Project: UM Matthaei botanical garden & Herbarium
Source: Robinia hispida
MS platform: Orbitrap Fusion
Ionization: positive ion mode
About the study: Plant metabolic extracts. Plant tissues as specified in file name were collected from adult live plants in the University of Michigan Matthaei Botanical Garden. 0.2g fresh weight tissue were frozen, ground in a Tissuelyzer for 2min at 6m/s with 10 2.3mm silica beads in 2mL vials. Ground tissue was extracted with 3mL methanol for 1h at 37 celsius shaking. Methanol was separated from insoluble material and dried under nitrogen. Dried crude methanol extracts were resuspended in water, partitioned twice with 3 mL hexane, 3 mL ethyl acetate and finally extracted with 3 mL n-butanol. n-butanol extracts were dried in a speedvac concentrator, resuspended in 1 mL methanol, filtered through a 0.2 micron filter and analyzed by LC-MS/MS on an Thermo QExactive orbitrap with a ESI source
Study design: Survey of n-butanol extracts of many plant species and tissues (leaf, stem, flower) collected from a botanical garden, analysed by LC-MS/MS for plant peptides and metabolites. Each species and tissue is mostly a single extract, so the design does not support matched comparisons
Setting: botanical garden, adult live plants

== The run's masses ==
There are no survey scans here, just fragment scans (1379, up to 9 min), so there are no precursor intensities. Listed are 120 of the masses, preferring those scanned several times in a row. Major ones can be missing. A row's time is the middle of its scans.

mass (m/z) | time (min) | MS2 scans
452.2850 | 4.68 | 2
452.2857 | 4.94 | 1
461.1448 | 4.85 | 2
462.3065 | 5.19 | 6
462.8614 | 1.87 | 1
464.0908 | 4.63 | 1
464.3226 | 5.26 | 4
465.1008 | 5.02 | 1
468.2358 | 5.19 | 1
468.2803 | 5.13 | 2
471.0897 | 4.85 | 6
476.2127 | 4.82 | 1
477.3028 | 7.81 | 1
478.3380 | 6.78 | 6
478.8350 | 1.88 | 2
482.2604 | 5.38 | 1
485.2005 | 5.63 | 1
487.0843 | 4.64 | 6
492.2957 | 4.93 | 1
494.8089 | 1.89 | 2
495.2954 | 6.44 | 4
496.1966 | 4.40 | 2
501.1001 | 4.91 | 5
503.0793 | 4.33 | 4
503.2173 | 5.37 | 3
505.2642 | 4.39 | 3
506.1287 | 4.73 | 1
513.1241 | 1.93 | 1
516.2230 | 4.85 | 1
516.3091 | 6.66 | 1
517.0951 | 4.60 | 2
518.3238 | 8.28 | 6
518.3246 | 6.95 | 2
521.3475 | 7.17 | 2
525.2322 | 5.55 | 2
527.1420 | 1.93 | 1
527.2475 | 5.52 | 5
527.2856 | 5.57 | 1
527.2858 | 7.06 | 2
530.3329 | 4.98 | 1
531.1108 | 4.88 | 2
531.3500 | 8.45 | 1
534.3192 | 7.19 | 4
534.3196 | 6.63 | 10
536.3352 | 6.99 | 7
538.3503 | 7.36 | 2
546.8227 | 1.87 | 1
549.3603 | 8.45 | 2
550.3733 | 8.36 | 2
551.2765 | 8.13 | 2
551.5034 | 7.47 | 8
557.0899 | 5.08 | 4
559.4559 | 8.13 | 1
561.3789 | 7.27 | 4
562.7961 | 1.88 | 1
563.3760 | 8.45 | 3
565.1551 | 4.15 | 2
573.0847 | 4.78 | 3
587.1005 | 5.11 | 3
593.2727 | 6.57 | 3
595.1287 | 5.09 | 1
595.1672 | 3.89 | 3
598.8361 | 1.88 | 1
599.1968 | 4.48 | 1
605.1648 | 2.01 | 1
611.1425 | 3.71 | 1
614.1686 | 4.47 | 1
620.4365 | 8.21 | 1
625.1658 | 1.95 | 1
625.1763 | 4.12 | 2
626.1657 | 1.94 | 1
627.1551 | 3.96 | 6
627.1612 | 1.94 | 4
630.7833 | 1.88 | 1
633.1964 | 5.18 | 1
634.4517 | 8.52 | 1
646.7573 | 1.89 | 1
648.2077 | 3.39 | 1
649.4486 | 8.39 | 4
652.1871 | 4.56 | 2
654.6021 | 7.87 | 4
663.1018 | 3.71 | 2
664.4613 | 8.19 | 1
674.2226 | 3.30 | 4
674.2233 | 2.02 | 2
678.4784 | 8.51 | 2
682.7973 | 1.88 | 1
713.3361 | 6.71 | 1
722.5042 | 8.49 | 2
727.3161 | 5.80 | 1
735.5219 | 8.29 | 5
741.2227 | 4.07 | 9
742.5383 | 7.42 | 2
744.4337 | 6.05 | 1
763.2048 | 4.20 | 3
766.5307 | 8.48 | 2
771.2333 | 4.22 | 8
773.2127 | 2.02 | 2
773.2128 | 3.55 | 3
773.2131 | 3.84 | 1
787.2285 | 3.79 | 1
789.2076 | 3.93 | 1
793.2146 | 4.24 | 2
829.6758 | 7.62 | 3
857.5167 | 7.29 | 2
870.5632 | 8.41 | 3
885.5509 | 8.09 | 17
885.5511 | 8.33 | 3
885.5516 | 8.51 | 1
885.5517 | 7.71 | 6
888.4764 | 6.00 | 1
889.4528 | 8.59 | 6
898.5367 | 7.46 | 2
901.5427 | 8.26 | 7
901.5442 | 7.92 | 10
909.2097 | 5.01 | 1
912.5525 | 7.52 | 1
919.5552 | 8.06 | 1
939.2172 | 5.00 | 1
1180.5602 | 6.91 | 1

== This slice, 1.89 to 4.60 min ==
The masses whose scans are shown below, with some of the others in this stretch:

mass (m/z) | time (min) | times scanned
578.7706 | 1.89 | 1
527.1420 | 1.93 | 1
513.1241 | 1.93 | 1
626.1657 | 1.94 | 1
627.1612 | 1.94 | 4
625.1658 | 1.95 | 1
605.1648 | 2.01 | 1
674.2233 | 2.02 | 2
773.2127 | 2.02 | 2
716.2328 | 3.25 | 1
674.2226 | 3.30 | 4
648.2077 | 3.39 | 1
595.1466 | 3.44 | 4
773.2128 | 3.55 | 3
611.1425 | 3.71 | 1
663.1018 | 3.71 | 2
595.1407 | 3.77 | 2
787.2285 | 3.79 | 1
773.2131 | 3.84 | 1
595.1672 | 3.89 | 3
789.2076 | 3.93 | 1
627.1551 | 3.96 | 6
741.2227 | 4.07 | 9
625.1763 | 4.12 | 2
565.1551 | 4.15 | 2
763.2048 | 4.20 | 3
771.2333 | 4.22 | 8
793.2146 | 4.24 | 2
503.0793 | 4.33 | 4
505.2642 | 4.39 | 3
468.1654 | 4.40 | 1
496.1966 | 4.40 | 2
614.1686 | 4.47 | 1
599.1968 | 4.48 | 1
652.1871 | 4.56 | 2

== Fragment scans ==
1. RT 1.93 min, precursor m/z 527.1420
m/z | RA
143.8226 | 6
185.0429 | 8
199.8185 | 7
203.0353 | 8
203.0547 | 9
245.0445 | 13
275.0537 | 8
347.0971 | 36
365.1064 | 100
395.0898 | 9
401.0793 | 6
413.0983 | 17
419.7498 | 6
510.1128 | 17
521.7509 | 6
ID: Tentative formulas, best first: C24H23N4O10+ 0.11. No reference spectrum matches.

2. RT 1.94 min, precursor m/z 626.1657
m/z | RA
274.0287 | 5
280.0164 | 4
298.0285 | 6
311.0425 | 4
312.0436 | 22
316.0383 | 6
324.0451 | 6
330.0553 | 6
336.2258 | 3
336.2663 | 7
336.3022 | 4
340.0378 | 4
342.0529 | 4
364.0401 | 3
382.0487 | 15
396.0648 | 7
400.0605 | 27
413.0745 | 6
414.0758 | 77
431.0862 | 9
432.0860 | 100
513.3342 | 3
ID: Tentative formulas, best first: C34H28NO11+ 0.50. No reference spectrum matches.

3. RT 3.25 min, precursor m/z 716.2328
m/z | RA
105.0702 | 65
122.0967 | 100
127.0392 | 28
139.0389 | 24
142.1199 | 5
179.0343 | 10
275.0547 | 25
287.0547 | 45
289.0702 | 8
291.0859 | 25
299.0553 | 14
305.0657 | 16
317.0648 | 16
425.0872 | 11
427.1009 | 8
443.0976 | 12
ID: Fragments with one fitting formula: 127.0392 C6H7O3+, 122.0967 C8H12N+, 105.0702 C8H9+. Tentative formulas, best first: C38H38NO13+ 0.40. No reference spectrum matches.

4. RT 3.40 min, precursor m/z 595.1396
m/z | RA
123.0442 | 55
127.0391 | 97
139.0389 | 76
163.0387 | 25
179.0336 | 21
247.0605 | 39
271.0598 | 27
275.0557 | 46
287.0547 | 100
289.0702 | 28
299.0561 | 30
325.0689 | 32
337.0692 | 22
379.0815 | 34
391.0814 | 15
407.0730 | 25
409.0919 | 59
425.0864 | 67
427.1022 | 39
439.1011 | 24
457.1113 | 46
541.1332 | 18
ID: Fragments with one fitting formula: 127.0391 C6H7O3+, 123.0442 C7H7O2+. Tentative formulas, best first: C25H27N2O15+ 0.15. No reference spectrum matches.

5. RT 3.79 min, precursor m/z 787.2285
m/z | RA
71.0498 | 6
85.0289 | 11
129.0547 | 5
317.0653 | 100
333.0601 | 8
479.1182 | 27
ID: Peaks explained: 479.1182 C22H23O12+, 333.0601 C16H13O8+, 317.0653 C16H13O7+, 129.0547 C6H9O3+, 85.0289 C4H5O2+, 71.0498 C4H7O+. Likely formula C34H42O21 ([M+H]+, ion C34H43O21+). Likely class: Flavonoids.
Ranked candidates for C34H42O21 [M+H]+: COc1cc(-c2oc3cc(OC4OC(CO)C(O)C(O)C4O)cc(O)c3c(=O)c2OC2OC(COC3OC(C)C(O)C(O)C3O)C(O)C(O)C2O)ccc1O: 0.12; COc1cc(-c2oc3cc(OC4OC(CO)C(O)C(O)C4O)cc(O)c3c(=O)c2OC2OC(CO)C(O)C(O)C2OC2OC(C)C(O)C(O)C2O)ccc1O: 0.06; COc1cc(-c2oc3cc(OC4OC(COC5OC(C)C(O)C(O)C5O)C(O)C(O)C4O)cc(O)c3c(=O)c2OC2OC(CO)C(O)C(O)C2O)ccc1O: 0.05; COc1ccc(-c2oc3cc(OC4OC(CO)C(O)C(O)C4O)cc(O)c3c(=O)c2OC2OC(COC3OC(C)C(O)C(O)C3O)C(O)C(O)C2O)cc1O: 0.05; not listed: 0.72

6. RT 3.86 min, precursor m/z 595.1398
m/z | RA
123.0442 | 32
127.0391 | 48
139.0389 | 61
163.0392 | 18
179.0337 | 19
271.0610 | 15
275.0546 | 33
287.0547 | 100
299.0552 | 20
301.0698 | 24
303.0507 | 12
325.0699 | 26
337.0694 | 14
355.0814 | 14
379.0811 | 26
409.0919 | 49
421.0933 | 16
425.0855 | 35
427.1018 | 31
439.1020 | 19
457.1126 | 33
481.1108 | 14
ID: Tentative formulas, best first: C25H27N2O15+ 0.51. If C25H27N2O15+: fragment formulas: 425.0855 C22H17O9+, 287.0547 C15H11O6+, 139.0389 C7H7O3+, 127.0391 C6H7O3+. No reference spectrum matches.

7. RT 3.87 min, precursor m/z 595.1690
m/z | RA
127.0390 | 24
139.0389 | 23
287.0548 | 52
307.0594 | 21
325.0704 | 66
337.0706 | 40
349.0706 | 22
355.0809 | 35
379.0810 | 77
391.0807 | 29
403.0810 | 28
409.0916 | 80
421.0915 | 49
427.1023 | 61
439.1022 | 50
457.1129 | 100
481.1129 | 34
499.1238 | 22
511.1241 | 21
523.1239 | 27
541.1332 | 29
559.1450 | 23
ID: Peaks explained: 457.1129 C23H21O10+, 325.0704 C18H13O6+. [M+H]+ of Vicenin 2 (C27H30O15); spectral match. c1(=O)cc(-c2ccc(O)cc2)oc2c(C3OC(CO)C(O)C(O)C3O)c(O)c(C3OC(CO)C(O)C(O)C3O)c(O)c12. Belongs to Phenylpropanoids and polyketides / Flavonoids.

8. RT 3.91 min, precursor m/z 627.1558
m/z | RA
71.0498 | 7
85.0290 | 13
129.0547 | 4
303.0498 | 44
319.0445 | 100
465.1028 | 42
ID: Level 3: related to the [M+H]+ ion of Sinocrassoside C1, CC1OC(Oc2cc(O)c3c(=O)c(OC4OC(CO)C(O)C(O)C4O)c(-c4ccc(O)cc4)oc3c2O)C(O)C(O)C1O, with +O (+15.9949 Da). Likely C27H30O17, observed as [M+H]+. Reads as an extra oxygen (hydroxylated or oxidized form). The link is tentative.

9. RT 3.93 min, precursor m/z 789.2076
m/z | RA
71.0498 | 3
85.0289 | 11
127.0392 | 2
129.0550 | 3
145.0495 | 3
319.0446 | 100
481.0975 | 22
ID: [M+H]+ of C33H40O22; a weak lead is CC1OC(Oc2c(-c3cc(O)c(O)c(O)c3)oc3cc(O)cc(O)c3c2=O)C(OC2OC(CO)C(O)C(OC3OC(CO)C(O)C(O)C3O)C2O)C(O)C1O or something close to it. Likely class: Flavonoids.

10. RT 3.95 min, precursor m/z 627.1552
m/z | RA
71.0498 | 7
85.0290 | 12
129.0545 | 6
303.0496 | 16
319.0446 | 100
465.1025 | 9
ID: Likely formula C27H30O17 ([M+H]+, ion C27H31O17+). Likely class: Flavonoids.

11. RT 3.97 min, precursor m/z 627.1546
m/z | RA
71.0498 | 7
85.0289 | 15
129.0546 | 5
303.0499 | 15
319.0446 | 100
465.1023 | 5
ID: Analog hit: Sinocrassoside C1 | CC1OC(Oc2cc(O)c3c(=O)c(OC4OC(CO)C(O)C(O)C4O)c(-c4ccc(O)cc4)oc3c2O)C(O)C(O)C1O | [M+H]+ | delta +15.9949 | +O. Ion C27H31O17+, neutral C27H30O17. Probably an extra oxygen (hydroxylated or oxidized form); the site is not known. The link is tentative.

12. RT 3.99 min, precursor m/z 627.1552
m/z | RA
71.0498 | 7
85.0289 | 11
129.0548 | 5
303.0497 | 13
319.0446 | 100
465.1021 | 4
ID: Level 3: related to the [M+H]+ ion of Sinocrassoside C1, CC1OC(Oc2cc(O)c3c(=O)c(OC4OC(CO)C(O)C(O)C4O)c(-c4ccc(O)cc4)oc3c2O)C(O)C(O)C1O, with +O (+15.9949 Da). That gives C27H30O17 ([M+H]+). Suggests an extra oxygen (hydroxylated or oxidized form). The formula is firmer than the structure.

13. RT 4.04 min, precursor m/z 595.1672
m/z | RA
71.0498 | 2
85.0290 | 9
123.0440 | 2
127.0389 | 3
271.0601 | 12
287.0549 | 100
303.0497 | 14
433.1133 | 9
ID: Assigned ions: 433.1133 C21H21O10+, 287.0549 C15H11O6+, 127.0389 C6H7O3+, 85.0290 C4H5O2+. Level 2: Kaempferol-3-O-glucoside-7-O-rhamnoside | C27H30O15 | [M+H]+ | c1cc(O)ccc1-c1oc2cc(OC3OC(C)C(O)C(O)C3O)cc(O)c2c(=O)c1OC1OC(CO)C(O)C(O)C1O The isomer Luteolin 7-rutinoside (CC1OC(OCC2OC(Oc3cc(O)c4c(=O)cc(-c5ccc(O)c(O)c5)oc4c3)C(O)C(O)C2O)C(O)C(O)C1O) fits about as well. Compound class: Phenylpropanoids and polyketides > Flavonoids.

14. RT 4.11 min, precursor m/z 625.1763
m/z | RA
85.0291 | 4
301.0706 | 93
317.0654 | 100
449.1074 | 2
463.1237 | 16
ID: The ion is C28H33O16+.

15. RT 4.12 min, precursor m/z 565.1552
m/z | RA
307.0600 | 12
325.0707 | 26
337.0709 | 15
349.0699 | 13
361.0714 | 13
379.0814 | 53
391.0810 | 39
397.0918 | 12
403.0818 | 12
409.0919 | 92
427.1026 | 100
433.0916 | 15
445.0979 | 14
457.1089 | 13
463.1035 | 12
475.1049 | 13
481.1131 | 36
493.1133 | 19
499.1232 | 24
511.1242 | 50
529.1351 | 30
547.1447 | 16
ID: Fragment formulas: 511.1242 C26H23O11+, 427.1026 C22H19O9+. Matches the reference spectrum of Isoschaftoside. Formula C26H28O14, ion [M+H]+, structure OC1C(O)C(CO)OC(c2c(O)c(C3OCC(O)C(O)C3O)c(O)c3c(=O)cc(-c4ccc(O)cc4)oc23)C1O. The spectrum does not separate it from Schaftoside (O=c1cc(-c2ccc(O)cc2)oc2c(C3OCC(O)C(O)C3O)c(O)c(C3OC(CO)C(O)C(O)C3O)c(O)c12). Class: Phenylpropanoids and polyketides / Flavonoids.

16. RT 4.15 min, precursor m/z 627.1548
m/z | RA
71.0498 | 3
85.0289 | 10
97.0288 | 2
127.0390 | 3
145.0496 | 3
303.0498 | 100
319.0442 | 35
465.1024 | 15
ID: Peaks explained: 319.0442 C15H11O8+, 303.0498 C15H11O7+. Likely formula C27H30O17 ([M+H]+, ion C27H31O17+). Likely class: Flavonoids.

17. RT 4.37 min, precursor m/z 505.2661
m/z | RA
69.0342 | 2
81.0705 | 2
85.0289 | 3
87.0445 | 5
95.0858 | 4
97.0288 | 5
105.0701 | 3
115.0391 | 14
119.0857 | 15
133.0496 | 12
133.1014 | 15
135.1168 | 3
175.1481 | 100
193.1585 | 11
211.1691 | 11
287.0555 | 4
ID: Fragment formulas: 175.1481 C13H19+, 133.1014 C10H13+. The ion is C24H41O11+.

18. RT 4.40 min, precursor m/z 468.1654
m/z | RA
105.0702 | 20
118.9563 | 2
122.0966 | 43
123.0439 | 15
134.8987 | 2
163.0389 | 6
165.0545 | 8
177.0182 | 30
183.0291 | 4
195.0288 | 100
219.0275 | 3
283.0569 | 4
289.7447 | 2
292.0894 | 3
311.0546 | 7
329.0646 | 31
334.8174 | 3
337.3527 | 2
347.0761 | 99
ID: Tentative formulas, best first: C25H26NO8+ 0.84. If C25H26NO8+: assigned ions: 347.0761 C17H15O8+, 329.0646 C17H13O7+, 195.0288 C9H7O5+, 177.0182 C9H5O4+, 122.0966 C8H12N+, 105.0702 C8H9+. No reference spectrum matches.

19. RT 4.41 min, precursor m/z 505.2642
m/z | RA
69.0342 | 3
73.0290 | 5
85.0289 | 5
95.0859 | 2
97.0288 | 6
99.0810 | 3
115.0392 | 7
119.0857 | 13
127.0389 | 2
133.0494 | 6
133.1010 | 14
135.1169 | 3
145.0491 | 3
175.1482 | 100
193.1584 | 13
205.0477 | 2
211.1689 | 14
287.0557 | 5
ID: The ion is C24H41O11+.

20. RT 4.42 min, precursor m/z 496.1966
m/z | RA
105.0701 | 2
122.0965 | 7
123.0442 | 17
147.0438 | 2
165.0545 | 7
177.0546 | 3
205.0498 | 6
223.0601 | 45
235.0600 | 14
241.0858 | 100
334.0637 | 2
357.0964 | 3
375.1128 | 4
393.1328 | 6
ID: Fragments with one fitting formula: 123.0442 C7H7O2+, 122.0965 C8H12N+. Tentative formulas, best first: C27H30NO8+ 0.88. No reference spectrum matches.

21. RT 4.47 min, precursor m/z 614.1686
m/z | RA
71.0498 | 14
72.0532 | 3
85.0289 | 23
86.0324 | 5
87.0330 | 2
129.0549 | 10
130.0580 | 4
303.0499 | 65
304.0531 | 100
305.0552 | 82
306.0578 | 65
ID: Fragments with one fitting formula: 129.0549 C6H9O3+, 85.0289 C4H5O2+, 71.0498 C4H7O+. No confident formula. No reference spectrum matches.

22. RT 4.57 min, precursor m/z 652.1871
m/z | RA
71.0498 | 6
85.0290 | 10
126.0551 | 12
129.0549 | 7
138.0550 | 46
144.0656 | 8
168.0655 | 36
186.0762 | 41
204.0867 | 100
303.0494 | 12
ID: Fragments: 303.0494 C15H11O7+, 204.0867 C8H14NO5+, 186.0762 C8H12NO4+, 168.0655 C8H10NO3+, 138.0550 C7H8NO2+, 126.0551 C6H8NO2+. The ion is C29H34NO16+. Likely class: Flavonoids.

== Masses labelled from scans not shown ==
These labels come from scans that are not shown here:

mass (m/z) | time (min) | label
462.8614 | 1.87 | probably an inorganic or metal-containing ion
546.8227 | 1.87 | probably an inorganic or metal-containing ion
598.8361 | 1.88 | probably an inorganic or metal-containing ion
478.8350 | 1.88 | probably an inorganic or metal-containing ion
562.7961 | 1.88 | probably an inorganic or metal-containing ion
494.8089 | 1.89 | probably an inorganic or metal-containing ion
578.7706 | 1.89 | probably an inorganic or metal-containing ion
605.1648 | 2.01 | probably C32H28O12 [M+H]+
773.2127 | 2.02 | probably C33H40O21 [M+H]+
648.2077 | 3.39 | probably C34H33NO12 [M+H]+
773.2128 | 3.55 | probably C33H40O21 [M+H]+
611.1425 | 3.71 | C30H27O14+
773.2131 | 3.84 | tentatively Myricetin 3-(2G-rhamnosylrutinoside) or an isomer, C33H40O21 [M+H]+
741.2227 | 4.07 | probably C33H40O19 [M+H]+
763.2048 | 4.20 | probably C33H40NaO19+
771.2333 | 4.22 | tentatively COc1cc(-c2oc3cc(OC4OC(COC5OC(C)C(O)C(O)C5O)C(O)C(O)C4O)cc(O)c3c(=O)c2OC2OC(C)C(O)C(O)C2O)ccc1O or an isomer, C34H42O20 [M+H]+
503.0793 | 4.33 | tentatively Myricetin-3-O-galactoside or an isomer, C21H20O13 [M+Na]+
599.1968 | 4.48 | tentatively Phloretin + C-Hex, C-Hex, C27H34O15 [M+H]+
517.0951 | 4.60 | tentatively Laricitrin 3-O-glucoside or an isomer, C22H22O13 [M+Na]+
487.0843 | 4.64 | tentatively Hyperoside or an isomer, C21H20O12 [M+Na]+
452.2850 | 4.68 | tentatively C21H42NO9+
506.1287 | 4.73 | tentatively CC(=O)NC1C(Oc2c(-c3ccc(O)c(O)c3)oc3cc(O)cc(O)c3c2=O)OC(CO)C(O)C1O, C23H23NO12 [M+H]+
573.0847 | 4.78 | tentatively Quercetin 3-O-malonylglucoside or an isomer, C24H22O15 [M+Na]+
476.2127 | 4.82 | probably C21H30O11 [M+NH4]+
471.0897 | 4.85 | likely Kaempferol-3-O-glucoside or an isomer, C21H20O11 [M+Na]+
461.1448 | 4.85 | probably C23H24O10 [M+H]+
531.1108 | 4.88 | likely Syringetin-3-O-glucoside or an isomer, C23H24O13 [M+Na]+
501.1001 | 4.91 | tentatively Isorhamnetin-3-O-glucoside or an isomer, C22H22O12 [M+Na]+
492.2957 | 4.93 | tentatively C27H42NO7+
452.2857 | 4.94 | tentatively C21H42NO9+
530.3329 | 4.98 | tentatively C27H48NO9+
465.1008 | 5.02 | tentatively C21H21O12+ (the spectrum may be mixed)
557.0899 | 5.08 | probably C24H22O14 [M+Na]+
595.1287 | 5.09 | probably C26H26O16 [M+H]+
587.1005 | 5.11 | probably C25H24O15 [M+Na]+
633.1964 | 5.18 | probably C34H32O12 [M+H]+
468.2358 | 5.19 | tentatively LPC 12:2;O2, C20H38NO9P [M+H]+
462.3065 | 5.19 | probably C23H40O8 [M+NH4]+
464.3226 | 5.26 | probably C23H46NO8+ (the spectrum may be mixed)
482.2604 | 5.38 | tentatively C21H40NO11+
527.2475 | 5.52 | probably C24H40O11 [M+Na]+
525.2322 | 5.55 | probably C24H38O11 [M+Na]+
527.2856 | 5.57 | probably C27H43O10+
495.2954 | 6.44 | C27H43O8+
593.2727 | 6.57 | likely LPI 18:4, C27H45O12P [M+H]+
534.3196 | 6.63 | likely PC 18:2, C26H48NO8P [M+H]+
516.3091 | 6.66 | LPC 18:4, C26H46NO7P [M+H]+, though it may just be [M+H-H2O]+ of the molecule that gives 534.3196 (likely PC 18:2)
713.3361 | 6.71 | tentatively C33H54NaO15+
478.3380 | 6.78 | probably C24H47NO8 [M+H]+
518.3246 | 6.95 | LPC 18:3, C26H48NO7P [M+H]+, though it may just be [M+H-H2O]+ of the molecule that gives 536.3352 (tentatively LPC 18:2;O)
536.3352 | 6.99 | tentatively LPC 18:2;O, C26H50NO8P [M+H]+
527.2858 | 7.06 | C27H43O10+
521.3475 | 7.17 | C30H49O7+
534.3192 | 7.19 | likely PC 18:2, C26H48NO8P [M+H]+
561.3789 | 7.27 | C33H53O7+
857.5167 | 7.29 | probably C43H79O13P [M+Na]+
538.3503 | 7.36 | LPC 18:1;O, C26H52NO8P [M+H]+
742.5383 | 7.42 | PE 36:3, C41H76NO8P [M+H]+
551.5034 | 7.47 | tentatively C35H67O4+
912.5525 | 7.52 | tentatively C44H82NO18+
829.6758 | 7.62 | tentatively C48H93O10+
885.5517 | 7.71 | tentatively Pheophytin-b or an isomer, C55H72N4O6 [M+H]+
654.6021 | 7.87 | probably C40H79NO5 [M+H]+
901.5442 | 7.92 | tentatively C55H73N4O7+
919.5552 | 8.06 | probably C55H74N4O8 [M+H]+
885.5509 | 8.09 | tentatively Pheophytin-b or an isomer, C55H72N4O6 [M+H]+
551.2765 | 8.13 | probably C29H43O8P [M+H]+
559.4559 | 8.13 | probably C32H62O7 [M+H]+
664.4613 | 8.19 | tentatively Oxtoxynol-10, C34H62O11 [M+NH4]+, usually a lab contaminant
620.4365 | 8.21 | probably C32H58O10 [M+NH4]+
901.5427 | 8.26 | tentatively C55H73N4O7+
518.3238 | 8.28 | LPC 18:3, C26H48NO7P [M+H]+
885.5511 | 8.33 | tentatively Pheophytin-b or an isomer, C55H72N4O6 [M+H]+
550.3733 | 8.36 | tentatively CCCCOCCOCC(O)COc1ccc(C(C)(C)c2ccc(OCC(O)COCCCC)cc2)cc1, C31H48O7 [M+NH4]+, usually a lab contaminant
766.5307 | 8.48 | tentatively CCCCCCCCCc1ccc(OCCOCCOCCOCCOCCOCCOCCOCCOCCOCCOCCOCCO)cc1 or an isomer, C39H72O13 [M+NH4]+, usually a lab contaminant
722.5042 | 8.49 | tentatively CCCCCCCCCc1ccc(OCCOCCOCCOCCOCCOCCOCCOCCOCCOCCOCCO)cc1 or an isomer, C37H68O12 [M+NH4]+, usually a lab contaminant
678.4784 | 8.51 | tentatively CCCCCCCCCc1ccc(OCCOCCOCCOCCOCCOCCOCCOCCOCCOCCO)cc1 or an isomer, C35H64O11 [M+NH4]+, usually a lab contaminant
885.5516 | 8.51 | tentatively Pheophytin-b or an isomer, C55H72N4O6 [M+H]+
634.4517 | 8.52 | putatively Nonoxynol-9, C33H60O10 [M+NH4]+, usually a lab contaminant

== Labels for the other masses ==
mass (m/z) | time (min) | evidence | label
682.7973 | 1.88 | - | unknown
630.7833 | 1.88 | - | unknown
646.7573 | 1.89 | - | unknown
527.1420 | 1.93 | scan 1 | unknown
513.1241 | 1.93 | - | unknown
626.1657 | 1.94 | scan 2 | unknown
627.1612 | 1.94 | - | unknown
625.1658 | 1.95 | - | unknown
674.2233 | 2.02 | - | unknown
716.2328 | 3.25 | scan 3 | unknown
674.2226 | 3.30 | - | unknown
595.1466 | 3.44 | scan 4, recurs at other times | unknown (perhaps background, or a peak's tail)
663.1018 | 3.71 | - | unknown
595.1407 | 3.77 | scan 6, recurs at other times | unknown (perhaps background, or a peak's tail)
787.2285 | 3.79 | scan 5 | probably C34H42O21 [M+H]+
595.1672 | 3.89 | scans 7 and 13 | putatively Vicenin 2, C27H30O15 [M+H]+
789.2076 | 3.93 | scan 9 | tentatively CC1OC(Oc2c(-c3cc(O)c(O)c(O)c3)oc3cc(O)cc(O)c3c2=O)C(OC2OC(CO)C(O)C(OC3OC(CO)C(O)C(O)C3O)C2O)C(O)C1O or an isomer, C33H40O22 [M+H]+
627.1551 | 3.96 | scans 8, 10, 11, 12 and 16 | probably C27H30O17 [M+H]+
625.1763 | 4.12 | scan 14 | C28H33O16+
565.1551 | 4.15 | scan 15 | putatively Isoschaftoside or an isomer, C26H28O14 [M+H]+
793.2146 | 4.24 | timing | probably [M+Na]+ of the molecule that gives 771.2333 (C34H42O20)
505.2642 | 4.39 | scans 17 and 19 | C24H41O11+
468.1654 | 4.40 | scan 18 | unknown
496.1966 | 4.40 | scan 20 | unknown
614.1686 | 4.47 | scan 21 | unknown
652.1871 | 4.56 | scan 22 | C29H34NO16+
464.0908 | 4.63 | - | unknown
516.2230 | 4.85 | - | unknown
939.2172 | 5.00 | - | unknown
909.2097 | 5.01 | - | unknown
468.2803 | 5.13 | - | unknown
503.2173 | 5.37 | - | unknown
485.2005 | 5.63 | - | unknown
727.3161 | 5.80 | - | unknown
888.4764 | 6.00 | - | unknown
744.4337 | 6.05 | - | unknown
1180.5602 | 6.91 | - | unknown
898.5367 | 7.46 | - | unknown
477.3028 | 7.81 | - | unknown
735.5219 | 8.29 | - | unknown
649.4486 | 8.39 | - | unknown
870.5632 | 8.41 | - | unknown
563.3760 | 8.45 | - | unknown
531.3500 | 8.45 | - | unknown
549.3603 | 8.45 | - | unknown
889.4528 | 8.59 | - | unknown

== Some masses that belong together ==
- At 4.22 min, 2 masses probably come from one molecule, tentatively COc1cc(-c2oc3cc(OC4OC(COC5OC(C)C(O)C(O)C5O)C(O)C(O)C4O)cc(O)c3c(=O)c2OC2OC(C)C(O)C(O)C2O)ccc1O or an isomer (C34H42O20): 771.2333 [M+H]+ and 793.2146 [M+Na]+.